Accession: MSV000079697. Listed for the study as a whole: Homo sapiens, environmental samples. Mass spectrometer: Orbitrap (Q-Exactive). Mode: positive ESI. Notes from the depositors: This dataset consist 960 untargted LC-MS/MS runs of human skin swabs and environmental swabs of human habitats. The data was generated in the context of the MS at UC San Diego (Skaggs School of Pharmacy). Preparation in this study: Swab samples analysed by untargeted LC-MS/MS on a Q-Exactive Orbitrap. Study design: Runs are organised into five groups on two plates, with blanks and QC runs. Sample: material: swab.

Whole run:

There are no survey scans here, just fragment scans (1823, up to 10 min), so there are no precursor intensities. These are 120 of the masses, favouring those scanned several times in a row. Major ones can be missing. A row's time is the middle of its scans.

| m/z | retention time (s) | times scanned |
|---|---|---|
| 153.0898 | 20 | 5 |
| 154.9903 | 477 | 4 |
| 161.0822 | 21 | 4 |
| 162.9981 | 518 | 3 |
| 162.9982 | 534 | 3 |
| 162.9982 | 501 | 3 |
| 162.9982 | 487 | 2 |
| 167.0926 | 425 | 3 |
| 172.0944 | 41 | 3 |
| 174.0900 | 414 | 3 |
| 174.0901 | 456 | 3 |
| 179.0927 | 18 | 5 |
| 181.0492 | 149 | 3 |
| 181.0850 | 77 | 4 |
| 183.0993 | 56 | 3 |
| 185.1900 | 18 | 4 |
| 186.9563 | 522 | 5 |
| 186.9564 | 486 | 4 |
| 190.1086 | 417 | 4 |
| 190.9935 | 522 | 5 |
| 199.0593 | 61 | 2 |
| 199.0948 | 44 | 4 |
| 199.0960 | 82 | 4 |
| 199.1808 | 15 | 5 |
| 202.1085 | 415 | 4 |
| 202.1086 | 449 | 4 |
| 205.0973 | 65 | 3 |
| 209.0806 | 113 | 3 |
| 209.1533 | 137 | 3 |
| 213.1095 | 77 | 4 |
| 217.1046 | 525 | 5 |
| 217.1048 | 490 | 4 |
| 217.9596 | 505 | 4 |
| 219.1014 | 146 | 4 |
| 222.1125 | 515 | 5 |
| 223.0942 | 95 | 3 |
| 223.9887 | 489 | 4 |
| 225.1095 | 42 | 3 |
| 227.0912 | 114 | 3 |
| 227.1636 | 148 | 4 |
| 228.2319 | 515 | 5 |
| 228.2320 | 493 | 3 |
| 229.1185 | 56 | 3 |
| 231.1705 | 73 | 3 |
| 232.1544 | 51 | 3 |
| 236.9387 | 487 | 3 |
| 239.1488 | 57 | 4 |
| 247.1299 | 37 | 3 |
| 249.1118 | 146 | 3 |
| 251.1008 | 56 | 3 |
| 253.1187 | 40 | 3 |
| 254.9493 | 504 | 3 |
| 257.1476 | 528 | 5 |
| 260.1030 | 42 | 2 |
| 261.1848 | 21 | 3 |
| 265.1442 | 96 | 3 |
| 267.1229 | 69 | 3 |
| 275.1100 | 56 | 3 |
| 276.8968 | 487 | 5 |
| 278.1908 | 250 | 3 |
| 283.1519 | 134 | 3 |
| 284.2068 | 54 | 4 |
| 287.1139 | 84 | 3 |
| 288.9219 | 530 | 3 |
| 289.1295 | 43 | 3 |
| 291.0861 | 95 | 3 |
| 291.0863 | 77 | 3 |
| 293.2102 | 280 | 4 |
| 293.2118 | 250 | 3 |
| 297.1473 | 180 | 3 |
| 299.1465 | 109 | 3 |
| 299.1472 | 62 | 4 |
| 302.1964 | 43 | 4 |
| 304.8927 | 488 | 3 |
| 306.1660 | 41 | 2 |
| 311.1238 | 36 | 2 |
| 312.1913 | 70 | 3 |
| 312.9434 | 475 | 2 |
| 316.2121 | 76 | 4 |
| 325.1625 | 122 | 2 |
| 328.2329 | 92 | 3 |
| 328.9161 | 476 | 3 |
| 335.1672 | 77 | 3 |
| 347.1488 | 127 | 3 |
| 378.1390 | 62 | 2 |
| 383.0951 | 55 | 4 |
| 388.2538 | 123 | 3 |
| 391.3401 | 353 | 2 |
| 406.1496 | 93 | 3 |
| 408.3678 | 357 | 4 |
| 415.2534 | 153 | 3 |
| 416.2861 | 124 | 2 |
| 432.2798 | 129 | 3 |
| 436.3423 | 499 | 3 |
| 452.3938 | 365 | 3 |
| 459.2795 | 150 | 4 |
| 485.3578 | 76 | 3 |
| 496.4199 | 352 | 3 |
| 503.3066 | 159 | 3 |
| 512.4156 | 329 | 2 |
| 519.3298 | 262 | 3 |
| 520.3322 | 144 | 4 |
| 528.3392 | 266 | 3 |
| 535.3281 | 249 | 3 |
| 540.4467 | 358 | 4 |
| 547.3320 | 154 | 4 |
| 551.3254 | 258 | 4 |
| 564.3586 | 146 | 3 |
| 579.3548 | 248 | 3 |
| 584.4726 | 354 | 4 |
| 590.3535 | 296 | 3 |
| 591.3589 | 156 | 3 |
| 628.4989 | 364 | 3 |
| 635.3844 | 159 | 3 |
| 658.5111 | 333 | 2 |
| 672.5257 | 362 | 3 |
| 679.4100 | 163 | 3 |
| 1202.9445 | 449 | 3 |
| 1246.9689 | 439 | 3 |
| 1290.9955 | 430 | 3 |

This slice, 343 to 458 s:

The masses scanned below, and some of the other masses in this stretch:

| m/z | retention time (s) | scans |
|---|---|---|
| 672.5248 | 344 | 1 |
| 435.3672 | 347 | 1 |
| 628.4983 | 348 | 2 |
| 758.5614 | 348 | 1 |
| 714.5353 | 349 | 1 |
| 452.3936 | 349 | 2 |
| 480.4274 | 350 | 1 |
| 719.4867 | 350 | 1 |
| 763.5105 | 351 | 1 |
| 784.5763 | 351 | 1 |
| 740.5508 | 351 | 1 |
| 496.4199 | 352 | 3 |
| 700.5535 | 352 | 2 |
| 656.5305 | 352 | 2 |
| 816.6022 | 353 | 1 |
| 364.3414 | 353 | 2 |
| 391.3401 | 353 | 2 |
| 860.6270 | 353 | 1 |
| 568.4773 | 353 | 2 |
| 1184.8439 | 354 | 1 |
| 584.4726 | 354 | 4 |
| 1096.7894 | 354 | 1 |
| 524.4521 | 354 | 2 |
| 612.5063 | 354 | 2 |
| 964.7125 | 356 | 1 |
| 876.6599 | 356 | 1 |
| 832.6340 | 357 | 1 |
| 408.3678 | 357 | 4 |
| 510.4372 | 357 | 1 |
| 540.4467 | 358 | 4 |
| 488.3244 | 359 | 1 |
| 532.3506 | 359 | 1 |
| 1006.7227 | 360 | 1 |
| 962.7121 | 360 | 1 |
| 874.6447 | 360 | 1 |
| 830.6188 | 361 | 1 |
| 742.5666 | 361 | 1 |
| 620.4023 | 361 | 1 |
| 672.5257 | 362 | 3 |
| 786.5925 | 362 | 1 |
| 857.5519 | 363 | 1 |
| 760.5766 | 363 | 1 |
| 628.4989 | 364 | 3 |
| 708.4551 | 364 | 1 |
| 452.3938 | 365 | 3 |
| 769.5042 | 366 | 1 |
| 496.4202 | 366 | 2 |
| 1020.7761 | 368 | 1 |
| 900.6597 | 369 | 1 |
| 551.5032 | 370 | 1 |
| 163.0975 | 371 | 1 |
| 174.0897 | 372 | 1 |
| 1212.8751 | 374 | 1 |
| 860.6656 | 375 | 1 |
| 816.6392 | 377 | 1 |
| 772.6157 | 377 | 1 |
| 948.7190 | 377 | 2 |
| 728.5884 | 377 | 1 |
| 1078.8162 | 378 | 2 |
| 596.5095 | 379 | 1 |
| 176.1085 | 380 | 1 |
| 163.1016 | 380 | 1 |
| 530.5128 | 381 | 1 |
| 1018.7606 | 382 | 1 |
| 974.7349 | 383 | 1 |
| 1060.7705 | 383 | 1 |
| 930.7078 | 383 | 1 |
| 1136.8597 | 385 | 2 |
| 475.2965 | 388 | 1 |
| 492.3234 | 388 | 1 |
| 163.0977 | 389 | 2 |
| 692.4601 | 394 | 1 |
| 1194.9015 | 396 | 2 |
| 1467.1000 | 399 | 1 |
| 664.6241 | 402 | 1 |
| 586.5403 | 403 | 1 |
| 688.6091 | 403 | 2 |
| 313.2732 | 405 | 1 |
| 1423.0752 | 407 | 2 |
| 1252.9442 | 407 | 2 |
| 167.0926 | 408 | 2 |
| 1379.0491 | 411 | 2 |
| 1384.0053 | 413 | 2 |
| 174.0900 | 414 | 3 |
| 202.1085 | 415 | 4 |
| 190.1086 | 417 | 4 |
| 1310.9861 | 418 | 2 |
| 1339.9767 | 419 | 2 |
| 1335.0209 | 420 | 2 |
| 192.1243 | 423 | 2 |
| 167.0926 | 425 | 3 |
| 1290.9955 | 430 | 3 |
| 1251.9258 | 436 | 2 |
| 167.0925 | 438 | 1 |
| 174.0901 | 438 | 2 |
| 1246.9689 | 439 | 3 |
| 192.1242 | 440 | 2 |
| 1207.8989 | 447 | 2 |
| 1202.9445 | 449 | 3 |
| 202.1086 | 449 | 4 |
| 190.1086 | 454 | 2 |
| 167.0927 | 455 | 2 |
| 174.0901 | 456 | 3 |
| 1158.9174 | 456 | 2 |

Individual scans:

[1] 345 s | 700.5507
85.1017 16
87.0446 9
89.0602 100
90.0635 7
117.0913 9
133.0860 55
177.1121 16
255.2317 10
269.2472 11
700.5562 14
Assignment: Fragments with one fitting formula: 117.0913 C6H13O2+, 89.0602 C4H9O2+, 87.0446 C4H7O2+, 85.1017 C6H13+. Often a marker: 89.0602 (polyethylene glycol unit); isomers are possible. No confident formula. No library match.

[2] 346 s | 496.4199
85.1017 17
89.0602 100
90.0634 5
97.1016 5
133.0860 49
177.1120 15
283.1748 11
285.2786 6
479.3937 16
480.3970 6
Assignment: [M+NH4]+ of C26H54O7; a weak lead is 3,6,9,12,15,18-Hexaoxadotriacontan-1-ol, CCCCCCCCCCCCCCOCCOCCOCCOCCOCCOCCO or something close to it. Likely class: Organooxygen compounds.
Peak formulas, by exact mass:
  479.3937 = C26H55O7+ (loss of NH3)
  283.1748 = C12H27O7+
  97.1016 = C7H13+
  85.1017 = C6H13+

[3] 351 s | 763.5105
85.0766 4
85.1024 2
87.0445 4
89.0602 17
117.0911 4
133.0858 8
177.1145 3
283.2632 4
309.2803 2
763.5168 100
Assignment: Fragments with one fitting formula: 89.0602 C4H9O2+, 87.0445 C4H7O2+, 85.0766 C4H9N2+. Often a marker: 89.0602 (polyethylene glycol unit); isomers are possible. No confident formula. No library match.

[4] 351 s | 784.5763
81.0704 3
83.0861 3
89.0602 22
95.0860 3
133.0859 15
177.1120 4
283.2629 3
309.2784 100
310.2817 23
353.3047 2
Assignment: Ion C40H82NO13+, likely [M+NH4]+ of C40H78O13; structure open.
Peak formulas, by exact mass:
  309.2784 = C20H37O2+
  89.0602 = C4H9O2+
Structure candidates for C40H78O13 [M+NH4]+, most likely first:
  CCCCCCCCC=CCCCCCCCC(=O)OCCOCCOCCOCCOCCOCCOCCOCCOCCOCCOCCO (in silico), p=0.20
  something else, p=0.80

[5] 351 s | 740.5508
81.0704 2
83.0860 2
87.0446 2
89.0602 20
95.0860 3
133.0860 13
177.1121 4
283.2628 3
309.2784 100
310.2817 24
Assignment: Ion C38H78NO12+, likely [M+NH4]+ of C38H74O12; structure open. Likely class: Fatty Acyls.
Peak formulas, by exact mass:
  309.2784 = C20H37O2+
  177.1121 = C8H17O4+
  89.0602 = C4H9O2+
Structure candidates for C38H74O12 [M+NH4]+, most likely first:
  CCCCCCCCC=CCCCCCCCC(=O)OCCOCCOCCOCCOCCOCCOCCOCCOCCOCCO (in silico), p=0.22
  something else, p=0.78

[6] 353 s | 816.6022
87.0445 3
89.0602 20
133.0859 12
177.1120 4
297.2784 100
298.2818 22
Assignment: Ion C41H86NO14+, likely [M+NH4]+ of C41H82O14; structure open.
Peak formulas, by exact mass:
  297.2784 = C19H37O2+
  89.0602 = C4H9O2+
Structure candidates for C41H82O14 [M+NH4]+, most likely first:
  CCCCCCCCCCCCCCCCC(=O)OCCOCCOCCOCCOCCOCCOCCOCCOCCOCCOCCOCCO (in silico), p=0.19
  something else, p=0.81

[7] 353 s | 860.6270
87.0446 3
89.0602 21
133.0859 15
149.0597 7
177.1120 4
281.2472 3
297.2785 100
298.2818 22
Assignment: Ion C43H90NO15+, likely [M+NH4]+ of C43H86O15; structure open.
Peak formulas, by exact mass:
  297.2785 = C19H37O2+
  149.0597 = C9H9O2+
  89.0602 = C4H9O2+
Structure candidates for C43H86O15 [M+NH4]+, most likely first:
  CCCCCCCCCCCCCCCCC(=O)OCCOCCOCCOCCOCCOCCOCCOCCOCCOCCOCCOCCOCCO (in silico), p=0.18
  something else, p=0.82

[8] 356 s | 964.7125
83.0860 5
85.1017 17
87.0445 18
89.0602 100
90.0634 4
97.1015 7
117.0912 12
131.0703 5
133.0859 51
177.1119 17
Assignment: Ion C48H102NO17+, likely [M+NH4]+ of C48H98O17; structure open.
Peak formulas, by exact mass:
  177.1119 = C8H17O4+
  131.0703 = C6H11O3+
  117.0912 = C6H13O2+
  97.1015 = C7H13+
  89.0602 = C4H9O2+
  87.0445 = C4H7O2+
  85.1017 = C6H13+
  83.0860 = C6H11+

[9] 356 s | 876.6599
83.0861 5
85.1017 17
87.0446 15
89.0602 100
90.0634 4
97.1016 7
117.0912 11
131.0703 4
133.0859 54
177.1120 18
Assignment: Ion C44H94NO15+, likely [M+NH4]+ of C44H90O15; structure open. Likely class: Organooxygen compounds.
Peak formulas, by exact mass:
  177.1120 = C8H17O4+
  131.0703 = C6H11O3+
  117.0912 = C6H13O2+
  97.1016 = C7H13+
  89.0602 = C4H9O2+
  87.0446 = C4H7O2+
  85.1017 = C6H13+
  83.0861 = C6H11+
Structure candidates for C44H90O15 [M+NH4]+, most likely first:
  CCCCCCCCCCCCCCCCOCCOCCOCCOCCOCCOCCOCCOCCOCCOCCOCCOCCOCCOCCO, p=0.43
  something else, p=0.57

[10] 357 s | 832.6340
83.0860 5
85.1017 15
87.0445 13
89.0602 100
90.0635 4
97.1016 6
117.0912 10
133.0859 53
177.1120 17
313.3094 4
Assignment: Ion C42H90NO14+, likely [M+NH4]+ of C42H86O14; structure open. Likely class: Organooxygen compounds.
Peak formulas, by exact mass:
  177.1120 = C8H17O4+
  117.0912 = C6H13O2+
  97.1016 = C7H13+
  89.0602 = C4H9O2+
  87.0445 = C4H7O2+
  85.1017 = C6H13+
  83.0860 = C6H11+

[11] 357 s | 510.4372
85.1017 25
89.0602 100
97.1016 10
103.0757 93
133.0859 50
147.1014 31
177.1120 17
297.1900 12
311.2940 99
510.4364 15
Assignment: Ion C27H60NO7+, likely [M+NH4]+ of C27H56O7; structure open. Likely class: Organooxygen compounds.
Peak formulas, by exact mass:
  510.4364 = precursor
  297.1900 = C13H29O7+
  147.1014 = C7H15O3+
  103.0757 = C5H11O2+
  97.1016 = C7H13+
  85.1017 = C6H13+
Structure candidates for C27H56O7 [M+NH4]+, most likely first:
  CCCCCCCCCCCCCCOCCOCCOCCOCCOCCOCCOC (in silico), p=0.18
  something else, p=0.82

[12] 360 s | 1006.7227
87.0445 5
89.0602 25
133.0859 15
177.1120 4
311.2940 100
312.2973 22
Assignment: Ion C50H104NO18+, likely [M+NH4]+ of C50H100O18; structure open.
Peak formulas, by exact mass:
  311.2940 = C20H39O2+
  177.1120 = C8H17O4+
  89.0602 = C4H9O2+
  87.0445 = C4H7O2+
Structure candidates for C50H100O18 [M+NH4]+, most likely first:
  CCCCCCCCCCCCCCCCCC(=O)OCCOCCOCCOCCOCCOCCOCCOCCOCCOCCOCCOCCOCCOCCOCCOCCO (in silico), p=0.21
  something else, p=0.79

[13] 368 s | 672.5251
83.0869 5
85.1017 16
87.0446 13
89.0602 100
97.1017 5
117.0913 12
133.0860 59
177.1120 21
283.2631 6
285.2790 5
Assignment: Ion C34H74NO11+, likely [M+NH4]+ of C34H70O11; structure open. Likely class: Organooxygen compounds.
Peak formulas, by exact mass:
  285.2790 = C18H37O2+
  283.2631 = C18H35O2+
  177.1120 = C8H17O4+
  117.0913 = C6H13O2+
  97.1017 = C7H13+
  89.0602 = C4H9O2+
  87.0446 = C4H7O2+
  85.1017 = C6H13+

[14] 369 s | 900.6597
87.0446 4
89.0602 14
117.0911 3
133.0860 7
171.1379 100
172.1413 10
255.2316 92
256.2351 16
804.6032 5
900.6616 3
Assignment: Ion C46H94NO15+, likely [M+NH4]+ of C46H90O15; structure open.
Peak formulas, by exact mass:
  900.6616 = precursor
  255.2316 = C16H31O2+
  171.1379 = C10H19O2+
  89.0602 = C4H9O2+
Structure candidates for C46H90O15 [M+NH4]+, most likely first:
  CCCCCCCCCCCCCC(=O)OCCOCCOCCOCCOCCOCCOCCOCCOCCOCCOCCOCCOC(=O)CCCCCCC (in silico), p=0.22
  something else, p=0.78

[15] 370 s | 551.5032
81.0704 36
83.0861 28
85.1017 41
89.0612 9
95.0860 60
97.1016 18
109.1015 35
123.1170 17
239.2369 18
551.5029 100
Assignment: The ion is C35H67O4+. Likely class: Glycerolipids.
Peak formulas, by exact mass:
  551.5029 = precursor
  239.2369 = C16H31O+
  123.1170 = C9H15+
  109.1015 = C8H13+
  97.1016 = C7H13+
  95.0860 = C7H11+
  85.1017 = C6H13+
  83.0861 = C6H11+
  81.0704 = C6H9+

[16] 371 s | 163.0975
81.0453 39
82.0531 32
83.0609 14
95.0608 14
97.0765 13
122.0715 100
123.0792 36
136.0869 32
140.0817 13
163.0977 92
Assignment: The ion is C8H11N4+.
Peak formulas, by exact mass:
  163.0977 = precursor
  136.0869 = C7H10N3+ (loss of HCN)
  123.0792 = C6H9N3+•
  122.0715 = C6H8N3+ (loss of C2H3N)
  97.0765 = C5H9N2+ (loss of C3H2N2)
  95.0608 = C5H7N2+ (loss of C3H4N2)
  83.0609 = C4H7N2+ (loss of C4H4N2)
  81.0453 = C4H5N2+ (loss of C4H6N2)

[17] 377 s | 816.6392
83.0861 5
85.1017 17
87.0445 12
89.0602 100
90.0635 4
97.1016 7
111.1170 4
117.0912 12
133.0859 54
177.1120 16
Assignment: Ion C42H90NO13+, likely [M+NH4]+ of C42H86O13; structure open. Likely class: Organooxygen compounds.
Peak formulas, by exact mass:
  177.1120 = C8H17O4+
  117.0912 = C6H13O2+
  97.1016 = C7H13+
  89.0602 = C4H9O2+
  87.0445 = C4H7O2+
  85.1017 = C6H13+
  83.0861 = C6H11+

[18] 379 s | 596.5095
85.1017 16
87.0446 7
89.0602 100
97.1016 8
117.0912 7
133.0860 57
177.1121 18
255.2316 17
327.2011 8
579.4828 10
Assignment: Ion C32H70NO8+, likely [M+NH4]+ of C32H66O8; structure open. Likely class: Organooxygen compounds.
Peak formulas, by exact mass:
  579.4828 = C32H67O8+ (loss of NH3)
  327.2011 = C14H31O8+
  255.2316 = C16H31O2+
  117.0912 = C6H13O2+
  97.1016 = C7H13+
  87.0446 = C4H7O2+
  85.1017 = C6H13+
Structure candidates for C32H66O8 [M+NH4]+, most likely first:
  CCCCCCCCCCCCCCCCCCOCCOCCOCCOCCOCCOCCOCCO, p=0.51
  something else, p=0.49

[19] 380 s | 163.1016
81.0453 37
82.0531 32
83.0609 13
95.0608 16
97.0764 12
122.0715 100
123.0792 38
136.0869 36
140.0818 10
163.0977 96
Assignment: No confident formula. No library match.

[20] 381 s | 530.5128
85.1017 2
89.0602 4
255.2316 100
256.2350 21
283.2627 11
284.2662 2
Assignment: Ranked ion formulas (unconfirmed): C32H68NO4+, score 0.74. Under C32H68NO4+: peaks explained: 283.2627 C18H35O2+, 255.2316 C16H31O2+. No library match.

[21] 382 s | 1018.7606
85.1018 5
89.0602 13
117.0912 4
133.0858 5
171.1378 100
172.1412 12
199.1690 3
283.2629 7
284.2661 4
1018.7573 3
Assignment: Fragments with one fitting formula: 89.0602 C4H9O2+, 85.1018 C6H13+. No confident formula. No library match.

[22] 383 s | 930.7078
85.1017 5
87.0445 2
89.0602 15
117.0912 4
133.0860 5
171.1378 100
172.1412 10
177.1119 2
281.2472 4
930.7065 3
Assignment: Ion formula probably C48H100NO15+. Another ion of the same compound would help confirm this.
Peak formulas, by exact mass:
  930.7065 = precursor
  281.2472 = C18H33O2+
  171.1378 = C10H19O2+
  89.0602 = C4H9O2+
  85.1017 = C6H13+

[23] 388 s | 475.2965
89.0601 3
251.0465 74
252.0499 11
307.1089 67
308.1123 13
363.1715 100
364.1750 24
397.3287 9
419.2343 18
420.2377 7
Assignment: Ion C28H44O4P+, likely [M+H]+ of C28H43O4P; structure open. Likely class: Organic phosphoric acids and derivatives.
Peak formulas, by exact mass:
  419.2343 = C24H36O4P+ (loss of C4H8)
  363.1715 = C20H28O4P+
  307.1089 = C16H20O4P+
  251.0465 = C12H12O4P+

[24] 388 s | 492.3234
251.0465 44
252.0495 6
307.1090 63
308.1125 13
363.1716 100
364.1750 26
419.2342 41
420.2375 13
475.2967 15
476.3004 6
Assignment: Appears at about the same time as scan 23, and together they fit one molecule, C28H43O4P, as [M+H]+ there and [M+NH4]+ here. [M+NH4]+ of C28H43O4P; best candidate, uncertain: bis(2,4-ditert-butylphenyl) hydrogen phosphate, CC(C)(C)c1ccc(OP(=O)(O)Oc2ccc(C(C)(C)C)cc2C(C)(C)C)c(C(C)(C)C)c1. Likely class: Organic phosphoric acids and derivatives.
Peak formulas, by exact mass:
  475.2967 = C28H44O4P+ (loss of NH3)
  419.2342 = C24H36O4P+ (loss of C4H11N)
  363.1716 = C20H28O4P+
  307.1090 = C16H20O4P+
  251.0465 = C12H12O4P+
Structure candidates for C28H43O4P [M+NH4]+, most likely first:
  bis(2,4-ditert-butylphenyl) hydrogen phosphate, CC(C)(C)c1ccc(OP(=O)(O)Oc2ccc(C(C)(C)C)cc2C(C)(C)C)c(C(C)(C)C)c1, p=0.64
  bis(2,6-ditert-butylphenyl) hydrogen phosphate, CC(C)(C)c1cccc(C(C)(C)C)c1OP(=O)(O)Oc1c(C(C)(C)C)cccc1C(C)(C)C, p=0.04
  bis(3,5-ditert-butylphenyl) hydrogen phosphate, CC(C)(C)c1cc(OP(=O)(O)Oc2cc(C(C)(C)C)cc(C(C)(C)C)c2)cc(C(C)(C)C)c1, p=0.03
  something else, p=0.29

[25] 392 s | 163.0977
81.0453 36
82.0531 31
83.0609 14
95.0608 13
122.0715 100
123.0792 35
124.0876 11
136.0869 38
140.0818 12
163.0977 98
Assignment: The ion is C8H11N4+.
Peak formulas, by exact mass:
  163.0977 = precursor
  136.0869 = C7H10N3+ (loss of HCN)
  124.0876 = C6H10N3+ (loss of C2HN)
  123.0792 = C6H9N3+•
  122.0715 = C6H8N3+ (loss of C2H3N)
  95.0608 = C5H7N2+ (loss of C3H4N2)
  83.0609 = C4H7N2+ (loss of C4H4N2)
  81.0453 = C4H5N2+ (loss of C4H6N2)

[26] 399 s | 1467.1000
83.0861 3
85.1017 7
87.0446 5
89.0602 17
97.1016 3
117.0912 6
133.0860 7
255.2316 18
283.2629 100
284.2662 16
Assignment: Fragments with one fitting formula: 89.0602 C4H9O2+, 85.1017 C6H13+. Often a marker: 89.0602 (polyethylene glycol unit); isomers are possible. No confident formula. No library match.

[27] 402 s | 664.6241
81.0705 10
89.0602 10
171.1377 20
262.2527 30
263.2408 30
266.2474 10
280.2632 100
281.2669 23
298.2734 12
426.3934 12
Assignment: The ion is C42H82NO4+.
Peak formulas, by exact mass:
  426.3934 = C26H52NO3+
  298.2734 = C18H36NO2+
  280.2632 = C18H34NO+
  266.2474 = C17H32NO+
  262.2527 = C18H32N+
  171.1377 = C10H19O2+
  81.0705 = C6H9+

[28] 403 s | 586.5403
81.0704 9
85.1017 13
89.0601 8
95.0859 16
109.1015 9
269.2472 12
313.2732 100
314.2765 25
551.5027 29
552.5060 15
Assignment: Lipid: DG 16:0_16:0 (C35H68O5, [M+NH4]+).
Peak formulas, by exact mass:
  551.5027 = C35H67O4+ (loss of H2O + NH3)
  313.2732 = C19H37O3+
  269.2472 = C17H33O2+
  109.1015 = C8H13+
  95.0859 = C7H11+
  85.1017 = C6H13+
  81.0704 = C6H9+

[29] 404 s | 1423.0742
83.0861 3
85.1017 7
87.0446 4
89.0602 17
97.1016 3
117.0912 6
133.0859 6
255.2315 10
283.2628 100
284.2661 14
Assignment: Fragments with one fitting formula: 89.0602 C4H9O2+, 85.1017 C6H13+. Often a marker: 89.0602 (polyethylene glycol unit); isomers are possible. No confident formula. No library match.

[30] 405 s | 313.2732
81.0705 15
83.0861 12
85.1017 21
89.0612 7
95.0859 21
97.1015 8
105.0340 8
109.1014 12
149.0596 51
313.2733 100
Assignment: The ion is C19H37O3+. May be an in-source fragment.
Peak formulas, by exact mass:
  313.2733 = precursor
  109.1014 = C8H13+
  97.1015 = C7H13+
  95.0859 = C7H11+
  85.1017 = C6H13+
  83.0861 = C6H11+
  81.0705 = C6H9+

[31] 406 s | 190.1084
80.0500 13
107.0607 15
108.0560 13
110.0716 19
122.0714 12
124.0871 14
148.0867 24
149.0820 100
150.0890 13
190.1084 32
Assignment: The ion is C9H12N5+.
Peak formulas, by exact mass:
  190.1084 = precursor
  149.0820 = C7H9N4+ (loss of C2H3N)
  148.0867 = C8H10N3+ (loss of CH2N2)
  124.0871 = C6H10N3+ (loss of C3H2N2)
  122.0714 = C6H8N3+ (loss of C3H4N2)
  110.0716 = C5H8N3+ (loss of C4H4N2)
  108.0560 = C5H6N3+ (loss of C4H6N2)
  107.0607 = C6H7N2+ (loss of C3H5N3)
  80.0500 = C5H6N+

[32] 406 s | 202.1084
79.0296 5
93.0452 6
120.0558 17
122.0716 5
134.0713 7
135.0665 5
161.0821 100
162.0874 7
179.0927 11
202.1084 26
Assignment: The ion is C10H12N5+.
Peak formulas, by exact mass:
  202.1084 = precursor
  161.0821 = C8H9N4+ (loss of C2H3N)
  135.0665 = C6H7N4+ (loss of C4H5N)
  134.0713 = C7H8N3+ (loss of C3H4N2)
  122.0716 = C6H8N3+ (loss of C4H4N2)
  120.0558 = C6H6N3+ (loss of C4H6N2)
  93.0452 = C5H5N2+
  79.0296 = C4H3N2+

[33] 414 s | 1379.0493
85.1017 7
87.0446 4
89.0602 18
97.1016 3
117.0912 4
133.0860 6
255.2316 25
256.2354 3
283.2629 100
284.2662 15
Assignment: Fragments with one fitting formula: 89.0602 C4H9O2+, 85.1017 C6H13+. Often a marker: 89.0602 (polyethylene glycol unit); isomers are possible. No confident formula. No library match.

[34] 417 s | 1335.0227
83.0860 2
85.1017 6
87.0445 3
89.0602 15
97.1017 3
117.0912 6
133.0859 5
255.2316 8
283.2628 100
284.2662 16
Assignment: Fragments with one fitting formula: 89.0602 C4H9O2+, 85.1017 C6H13+. No confident formula. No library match.

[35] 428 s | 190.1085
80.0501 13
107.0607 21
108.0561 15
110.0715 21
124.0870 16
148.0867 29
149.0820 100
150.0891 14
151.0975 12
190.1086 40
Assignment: The ion is C9H12N5+.
Peak formulas, by exact mass:
  190.1086 = precursor
  151.0975 = C7H11N4+ (loss of C2HN)
  149.0820 = C7H9N4+ (loss of C2H3N)
  148.0867 = C8H10N3+ (loss of CH2N2)
  124.0870 = C6H10N3+ (loss of C3H2N2)
  110.0715 = C5H8N3+ (loss of C4H4N2)
  108.0561 = C5H6N3+ (loss of C4H6N2)
  107.0607 = C6H7N2+ (loss of C3H5N3)
  80.0501 = C5H6N+

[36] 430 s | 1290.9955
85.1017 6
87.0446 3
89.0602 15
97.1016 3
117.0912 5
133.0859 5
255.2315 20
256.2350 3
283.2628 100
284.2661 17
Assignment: Fragments with one fitting formula: 89.0602 C4H9O2+, 85.1017 C6H13+. Often a marker: 89.0602 (polyethylene glycol unit); isomers are possible. No confident formula. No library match.

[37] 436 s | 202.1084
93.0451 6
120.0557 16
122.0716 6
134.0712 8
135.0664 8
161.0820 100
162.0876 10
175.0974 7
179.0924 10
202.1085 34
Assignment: The ion is C10H12N5+.
Peak formulas, by exact mass:
  202.1085 = precursor
  175.0974 = C9H11N4+ (loss of HCN)
  161.0820 = C8H9N4+ (loss of C2H3N)
  135.0664 = C6H7N4+ (loss of C4H5N)
  134.0712 = C7H8N3+ (loss of C3H4N2)
  122.0716 = C6H8N3+ (loss of C4H4N2)
  120.0557 = C6H6N3+ (loss of C4H6N2)
  93.0451 = C5H5N2+

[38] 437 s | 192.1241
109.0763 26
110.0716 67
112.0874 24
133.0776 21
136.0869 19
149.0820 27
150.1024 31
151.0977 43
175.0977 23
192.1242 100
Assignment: The ion is C9H14N5+.
Peak formulas, by exact mass:
  192.1242 = precursor
  175.0977 = C9H11N4+ (loss of NH3)
  151.0977 = C7H11N4+ (loss of C2H3N)
  150.1024 = C8H12N3+ (loss of CH2N2)
  149.0820 = C7H9N4+ (loss of C2H5N)
  136.0869 = C7H10N3+ (loss of C2H4N2)
  112.0874 = C5H10N3+ (loss of C4H4N2)
  110.0716 = C5H8N3+ (loss of C4H6N2)
  109.0763 = C6H9N2+ (loss of C3H5N3)

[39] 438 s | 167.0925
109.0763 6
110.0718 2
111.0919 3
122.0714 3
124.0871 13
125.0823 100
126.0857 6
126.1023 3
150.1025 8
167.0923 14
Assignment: Ion C7H11N4O+, likely [M+H]+ of C7H10N4O; structure open. Likely class: Organonitrogen compounds.
Peak formulas, by exact mass:
  167.0923 = precursor
  125.0823 = C5H9N4+ (loss of C2H2O)
  124.0871 = C6H10N3+ (loss of HNCO)
  109.0763 = C6H9N2+ (loss of CH2N2O)
Structure candidates for C7H10N4O [M+H]+, most likely first:
  CC(=O)Nc1nc(C)nc(C)n1 (in silico), p=0.06
  CC(=O)Nc1nnc(C)c(C)n1 (in silico), p=0.05
  N-[6-(methylamino)pyrimidin-4-yl]acetamide, CNc1cc(NC(C)=O)ncn1, p=0.04
  something else, p=0.85

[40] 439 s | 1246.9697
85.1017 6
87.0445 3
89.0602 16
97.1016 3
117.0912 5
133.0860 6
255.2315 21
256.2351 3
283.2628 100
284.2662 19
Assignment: Fragments with one fitting formula: 89.0602 C4H9O2+, 85.1017 C6H13+. Often a marker: 89.0602 (polyethylene glycol unit); isomers are possible. No confident formula. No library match.

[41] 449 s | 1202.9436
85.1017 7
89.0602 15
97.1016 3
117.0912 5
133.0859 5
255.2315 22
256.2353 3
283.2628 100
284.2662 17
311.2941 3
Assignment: Fragments with one fitting formula: 89.0602 C4H9O2+, 85.1017 C6H13+. No confident formula. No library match.

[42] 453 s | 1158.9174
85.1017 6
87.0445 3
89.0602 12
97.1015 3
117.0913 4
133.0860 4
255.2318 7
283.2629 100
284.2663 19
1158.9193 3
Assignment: Fragments with one fitting formula: 89.0602 C4H9O2+, 85.1017 C6H13+. No confident formula. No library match.

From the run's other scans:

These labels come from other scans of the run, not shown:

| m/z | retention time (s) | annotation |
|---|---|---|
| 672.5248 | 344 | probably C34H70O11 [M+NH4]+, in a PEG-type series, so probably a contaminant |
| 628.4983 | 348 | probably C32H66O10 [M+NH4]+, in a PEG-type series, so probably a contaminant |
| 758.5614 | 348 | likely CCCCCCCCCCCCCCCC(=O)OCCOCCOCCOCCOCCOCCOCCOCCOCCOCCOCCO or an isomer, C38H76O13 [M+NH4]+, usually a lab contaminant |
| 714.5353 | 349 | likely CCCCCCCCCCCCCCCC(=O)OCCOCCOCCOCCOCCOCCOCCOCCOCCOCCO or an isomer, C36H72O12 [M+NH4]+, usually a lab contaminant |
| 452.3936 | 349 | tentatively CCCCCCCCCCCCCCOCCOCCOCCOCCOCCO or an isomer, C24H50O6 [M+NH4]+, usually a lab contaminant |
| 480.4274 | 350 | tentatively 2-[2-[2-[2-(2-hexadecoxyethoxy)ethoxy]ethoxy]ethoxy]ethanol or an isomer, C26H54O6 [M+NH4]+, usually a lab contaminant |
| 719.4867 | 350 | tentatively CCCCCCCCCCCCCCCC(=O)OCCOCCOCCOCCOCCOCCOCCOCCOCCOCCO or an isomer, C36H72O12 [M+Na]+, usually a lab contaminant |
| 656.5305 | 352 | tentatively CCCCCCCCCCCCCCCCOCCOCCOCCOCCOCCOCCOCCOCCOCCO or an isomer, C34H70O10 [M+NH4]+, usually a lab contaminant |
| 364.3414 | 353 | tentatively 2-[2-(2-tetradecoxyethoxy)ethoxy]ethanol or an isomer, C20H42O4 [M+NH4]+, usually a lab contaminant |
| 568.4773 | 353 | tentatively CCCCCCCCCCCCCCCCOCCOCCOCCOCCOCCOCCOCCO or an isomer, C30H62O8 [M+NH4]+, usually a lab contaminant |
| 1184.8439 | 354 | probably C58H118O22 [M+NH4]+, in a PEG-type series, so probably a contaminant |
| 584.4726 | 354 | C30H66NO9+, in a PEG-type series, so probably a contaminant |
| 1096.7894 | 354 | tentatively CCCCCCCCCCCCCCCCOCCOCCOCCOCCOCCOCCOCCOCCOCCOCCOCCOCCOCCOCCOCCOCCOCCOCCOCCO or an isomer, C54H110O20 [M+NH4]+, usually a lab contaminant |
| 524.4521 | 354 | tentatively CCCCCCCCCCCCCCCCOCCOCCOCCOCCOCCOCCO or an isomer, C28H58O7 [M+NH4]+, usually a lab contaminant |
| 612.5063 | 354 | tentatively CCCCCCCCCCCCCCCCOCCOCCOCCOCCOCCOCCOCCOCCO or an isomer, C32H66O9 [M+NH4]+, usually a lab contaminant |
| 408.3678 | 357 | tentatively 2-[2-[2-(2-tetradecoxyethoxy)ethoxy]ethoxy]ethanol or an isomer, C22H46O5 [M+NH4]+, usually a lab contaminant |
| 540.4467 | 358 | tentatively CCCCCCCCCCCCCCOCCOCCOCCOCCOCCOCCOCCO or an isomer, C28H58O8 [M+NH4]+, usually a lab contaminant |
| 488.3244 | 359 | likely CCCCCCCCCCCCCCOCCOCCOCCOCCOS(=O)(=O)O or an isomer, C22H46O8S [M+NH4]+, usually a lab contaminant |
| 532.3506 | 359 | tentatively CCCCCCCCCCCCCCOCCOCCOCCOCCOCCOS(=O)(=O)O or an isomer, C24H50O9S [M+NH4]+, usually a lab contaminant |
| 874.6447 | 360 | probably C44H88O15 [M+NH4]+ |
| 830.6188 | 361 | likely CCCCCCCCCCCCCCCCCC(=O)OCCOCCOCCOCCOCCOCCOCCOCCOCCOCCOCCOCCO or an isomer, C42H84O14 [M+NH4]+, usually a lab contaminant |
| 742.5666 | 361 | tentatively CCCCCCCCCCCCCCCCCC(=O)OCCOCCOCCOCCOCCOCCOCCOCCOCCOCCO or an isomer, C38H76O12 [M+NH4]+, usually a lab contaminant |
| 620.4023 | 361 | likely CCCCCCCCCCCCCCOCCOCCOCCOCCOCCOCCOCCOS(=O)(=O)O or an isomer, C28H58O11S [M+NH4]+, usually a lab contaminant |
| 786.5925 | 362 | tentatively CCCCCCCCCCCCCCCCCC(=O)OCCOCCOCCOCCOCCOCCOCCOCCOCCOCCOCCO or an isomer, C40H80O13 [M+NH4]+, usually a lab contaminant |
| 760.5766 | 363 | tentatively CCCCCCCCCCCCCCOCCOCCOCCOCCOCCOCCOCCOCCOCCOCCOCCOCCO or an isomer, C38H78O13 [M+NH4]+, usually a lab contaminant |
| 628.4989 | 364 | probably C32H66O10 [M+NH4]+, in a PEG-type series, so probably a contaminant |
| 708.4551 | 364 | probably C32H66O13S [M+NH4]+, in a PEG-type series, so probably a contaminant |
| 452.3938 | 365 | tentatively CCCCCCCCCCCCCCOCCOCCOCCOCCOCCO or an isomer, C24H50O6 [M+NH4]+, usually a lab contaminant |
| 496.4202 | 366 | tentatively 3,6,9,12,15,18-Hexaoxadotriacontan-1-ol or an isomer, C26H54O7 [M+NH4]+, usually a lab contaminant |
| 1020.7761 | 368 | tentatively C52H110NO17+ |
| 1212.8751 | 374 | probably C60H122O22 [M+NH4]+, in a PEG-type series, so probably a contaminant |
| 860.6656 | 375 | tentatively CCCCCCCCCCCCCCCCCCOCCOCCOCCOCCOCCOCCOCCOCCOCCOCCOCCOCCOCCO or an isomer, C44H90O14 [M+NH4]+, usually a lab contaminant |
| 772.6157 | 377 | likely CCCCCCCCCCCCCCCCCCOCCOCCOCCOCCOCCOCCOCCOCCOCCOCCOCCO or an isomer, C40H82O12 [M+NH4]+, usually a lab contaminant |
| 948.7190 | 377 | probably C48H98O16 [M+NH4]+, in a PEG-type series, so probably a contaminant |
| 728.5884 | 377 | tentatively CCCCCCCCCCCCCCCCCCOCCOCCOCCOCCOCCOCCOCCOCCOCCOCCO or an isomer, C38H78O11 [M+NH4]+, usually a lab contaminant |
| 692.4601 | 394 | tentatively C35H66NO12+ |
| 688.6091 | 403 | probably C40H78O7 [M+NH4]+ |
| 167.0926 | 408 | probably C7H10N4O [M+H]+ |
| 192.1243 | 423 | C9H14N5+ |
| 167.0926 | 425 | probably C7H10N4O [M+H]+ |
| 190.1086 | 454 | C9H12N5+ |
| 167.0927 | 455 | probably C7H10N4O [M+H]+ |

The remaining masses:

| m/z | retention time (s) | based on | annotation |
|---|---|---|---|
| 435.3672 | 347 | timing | probably [M+H]+ of the molecule that gives 452.3936 (tentatively CCCCCCCCCCCCCCOCCOCCOCCOCCOCCO or an isomer), usually a lab contaminant |
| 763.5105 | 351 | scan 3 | not assigned |
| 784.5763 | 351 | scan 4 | probably C40H78O13 [M+NH4]+ |
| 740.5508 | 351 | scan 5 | probably C38H74O12 [M+NH4]+ |
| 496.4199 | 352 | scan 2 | tentatively 3,6,9,12,15,18-Hexaoxadotriacontan-1-ol or an isomer, C26H54O7 [M+NH4]+, usually a lab contaminant |
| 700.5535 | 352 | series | likely a PEG-type polymer or detergent, one of a series 44.026 Da apart in neutral mass |
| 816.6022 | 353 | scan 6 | probably C41H82O14 [M+NH4]+ |
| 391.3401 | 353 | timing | probably [M+H]+ of the molecule that gives 408.3678 (C22H46O5), usually a lab contaminant |
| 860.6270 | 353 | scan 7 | probably C43H86O15 [M+NH4]+ |
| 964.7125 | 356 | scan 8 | probably C48H98O17 [M+NH4]+, in a PEG-type series, so probably a contaminant |
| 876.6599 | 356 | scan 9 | probably C44H90O15 [M+NH4]+, in a PEG-type series, so probably a contaminant |
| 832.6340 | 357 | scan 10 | probably C42H86O14 [M+NH4]+, in a PEG-type series, so probably a contaminant |
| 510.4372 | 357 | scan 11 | probably C27H56O7 [M+NH4]+ |
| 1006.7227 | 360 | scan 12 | probably C50H100O18 [M+NH4]+ |
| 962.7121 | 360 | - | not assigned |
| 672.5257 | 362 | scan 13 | probably C34H70O11 [M+NH4]+, in a PEG-type series, so probably a contaminant |
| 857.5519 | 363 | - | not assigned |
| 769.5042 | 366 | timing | probably [M+2Na-H]+ of the molecule that gives 742.5666 (C38H76O12), usually a lab contaminant |
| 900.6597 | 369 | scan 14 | probably C46H90O15 [M+NH4]+ |
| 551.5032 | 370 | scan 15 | C35H67O4+ |
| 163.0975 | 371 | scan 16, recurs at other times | C8H11N4+ (perhaps background, or a peak's tail) |
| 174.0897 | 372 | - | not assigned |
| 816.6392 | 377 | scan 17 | probably C42H86O13 [M+NH4]+, in a PEG-type series, so probably a contaminant |
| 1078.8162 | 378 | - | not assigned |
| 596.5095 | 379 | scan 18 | probably C32H66O8 [M+NH4]+, in a PEG-type series, so probably a contaminant |
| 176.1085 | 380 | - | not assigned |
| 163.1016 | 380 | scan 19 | not assigned |
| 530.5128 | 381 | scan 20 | not assigned |
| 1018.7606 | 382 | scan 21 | not assigned |
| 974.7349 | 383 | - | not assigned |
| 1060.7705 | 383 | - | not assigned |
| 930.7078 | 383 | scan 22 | tentatively C48H100NO15+ |
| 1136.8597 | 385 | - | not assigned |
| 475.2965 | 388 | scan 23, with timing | probably [M+H]+ of the molecule that gives 492.3234 (C28H43O4P), usually a lab contaminant |
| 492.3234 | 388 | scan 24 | tentatively bis(2,4-ditert-butylphenyl) hydrogen phosphate, C28H43O4P [M+NH4]+, usually a lab contaminant |
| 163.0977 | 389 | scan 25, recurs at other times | C8H11N4+ (perhaps background, or a peak's tail) |
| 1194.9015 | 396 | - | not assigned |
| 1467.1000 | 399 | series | likely a PEG-type polymer or detergent, one of a series 44.026 Da apart in neutral mass |
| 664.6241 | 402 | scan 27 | C42H82NO4+ |
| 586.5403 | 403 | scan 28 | DG 16:0_16:0, C35H68O5 [M+NH4]+ |
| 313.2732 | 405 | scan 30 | C19H37O3+ |
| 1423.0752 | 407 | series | likely a PEG-type polymer or detergent, one of a series 44.026 Da apart in neutral mass |
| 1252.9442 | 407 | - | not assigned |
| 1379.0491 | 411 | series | likely a PEG-type polymer or detergent, one of a series 44.026 Da apart in neutral mass |
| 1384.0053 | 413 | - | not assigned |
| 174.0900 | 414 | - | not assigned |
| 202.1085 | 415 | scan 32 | C10H12N5+ |
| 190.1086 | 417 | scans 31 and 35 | C9H12N5+ |
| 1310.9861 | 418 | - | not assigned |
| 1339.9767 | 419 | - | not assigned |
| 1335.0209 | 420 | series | likely a PEG-type polymer or detergent, one of a series 44.026 Da apart in neutral mass |
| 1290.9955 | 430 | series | likely a PEG-type polymer or detergent, one of a series 44.026 Da apart in neutral mass |
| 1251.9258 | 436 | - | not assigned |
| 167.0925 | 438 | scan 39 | probably C7H10N4O [M+H]+ |
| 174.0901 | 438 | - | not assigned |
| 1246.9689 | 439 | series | likely a PEG-type polymer or detergent, one of a series 44.026 Da apart in neutral mass |
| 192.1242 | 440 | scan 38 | C9H14N5+ |
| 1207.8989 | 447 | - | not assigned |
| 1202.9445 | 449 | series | likely a PEG-type polymer or detergent, one of a series 44.026 Da apart in neutral mass |
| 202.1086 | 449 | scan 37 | C10H12N5+ |
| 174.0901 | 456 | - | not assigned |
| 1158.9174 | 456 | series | likely a PEG-type polymer or detergent, one of a series 44.026 Da apart in neutral mass |

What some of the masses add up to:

- At 349 s, 2 masses probably come from one molecule, tentatively CCCCCCCCCCCCCCOCCOCCOCCOCCOCCO or an isomer (C24H50O6), usually a lab contaminant: 452.3936 [M+NH4]+ and 435.3672 [M+H]+.
- At 357 s, 2 masses probably come from one molecule, tentatively 2-[2-[2-(2-tetradecoxyethoxy)ethoxy]ethoxy]ethanol or an isomer (C22H46O5), usually a lab contaminant: 408.3678 [M+NH4]+ and 391.3401 [M+H]+.
- At 361 s, 2 masses probably come from one molecule, tentatively CCCCCCCCCCCCCCCCCC(=O)OCCOCCOCCOCCOCCOCCOCCOCCOCCOCCO or an isomer (C38H76O12), usually a lab contaminant: 742.5666 [M+NH4]+ and 769.5042 [M+2Na-H]+.
- At 388 s, 2 masses probably come from one molecule, tentatively bis(2,4-ditert-butylphenyl) hydrogen phosphate (C28H43O4P), usually a lab contaminant: 492.3234 [M+NH4]+ and 475.2965 [M+H]+.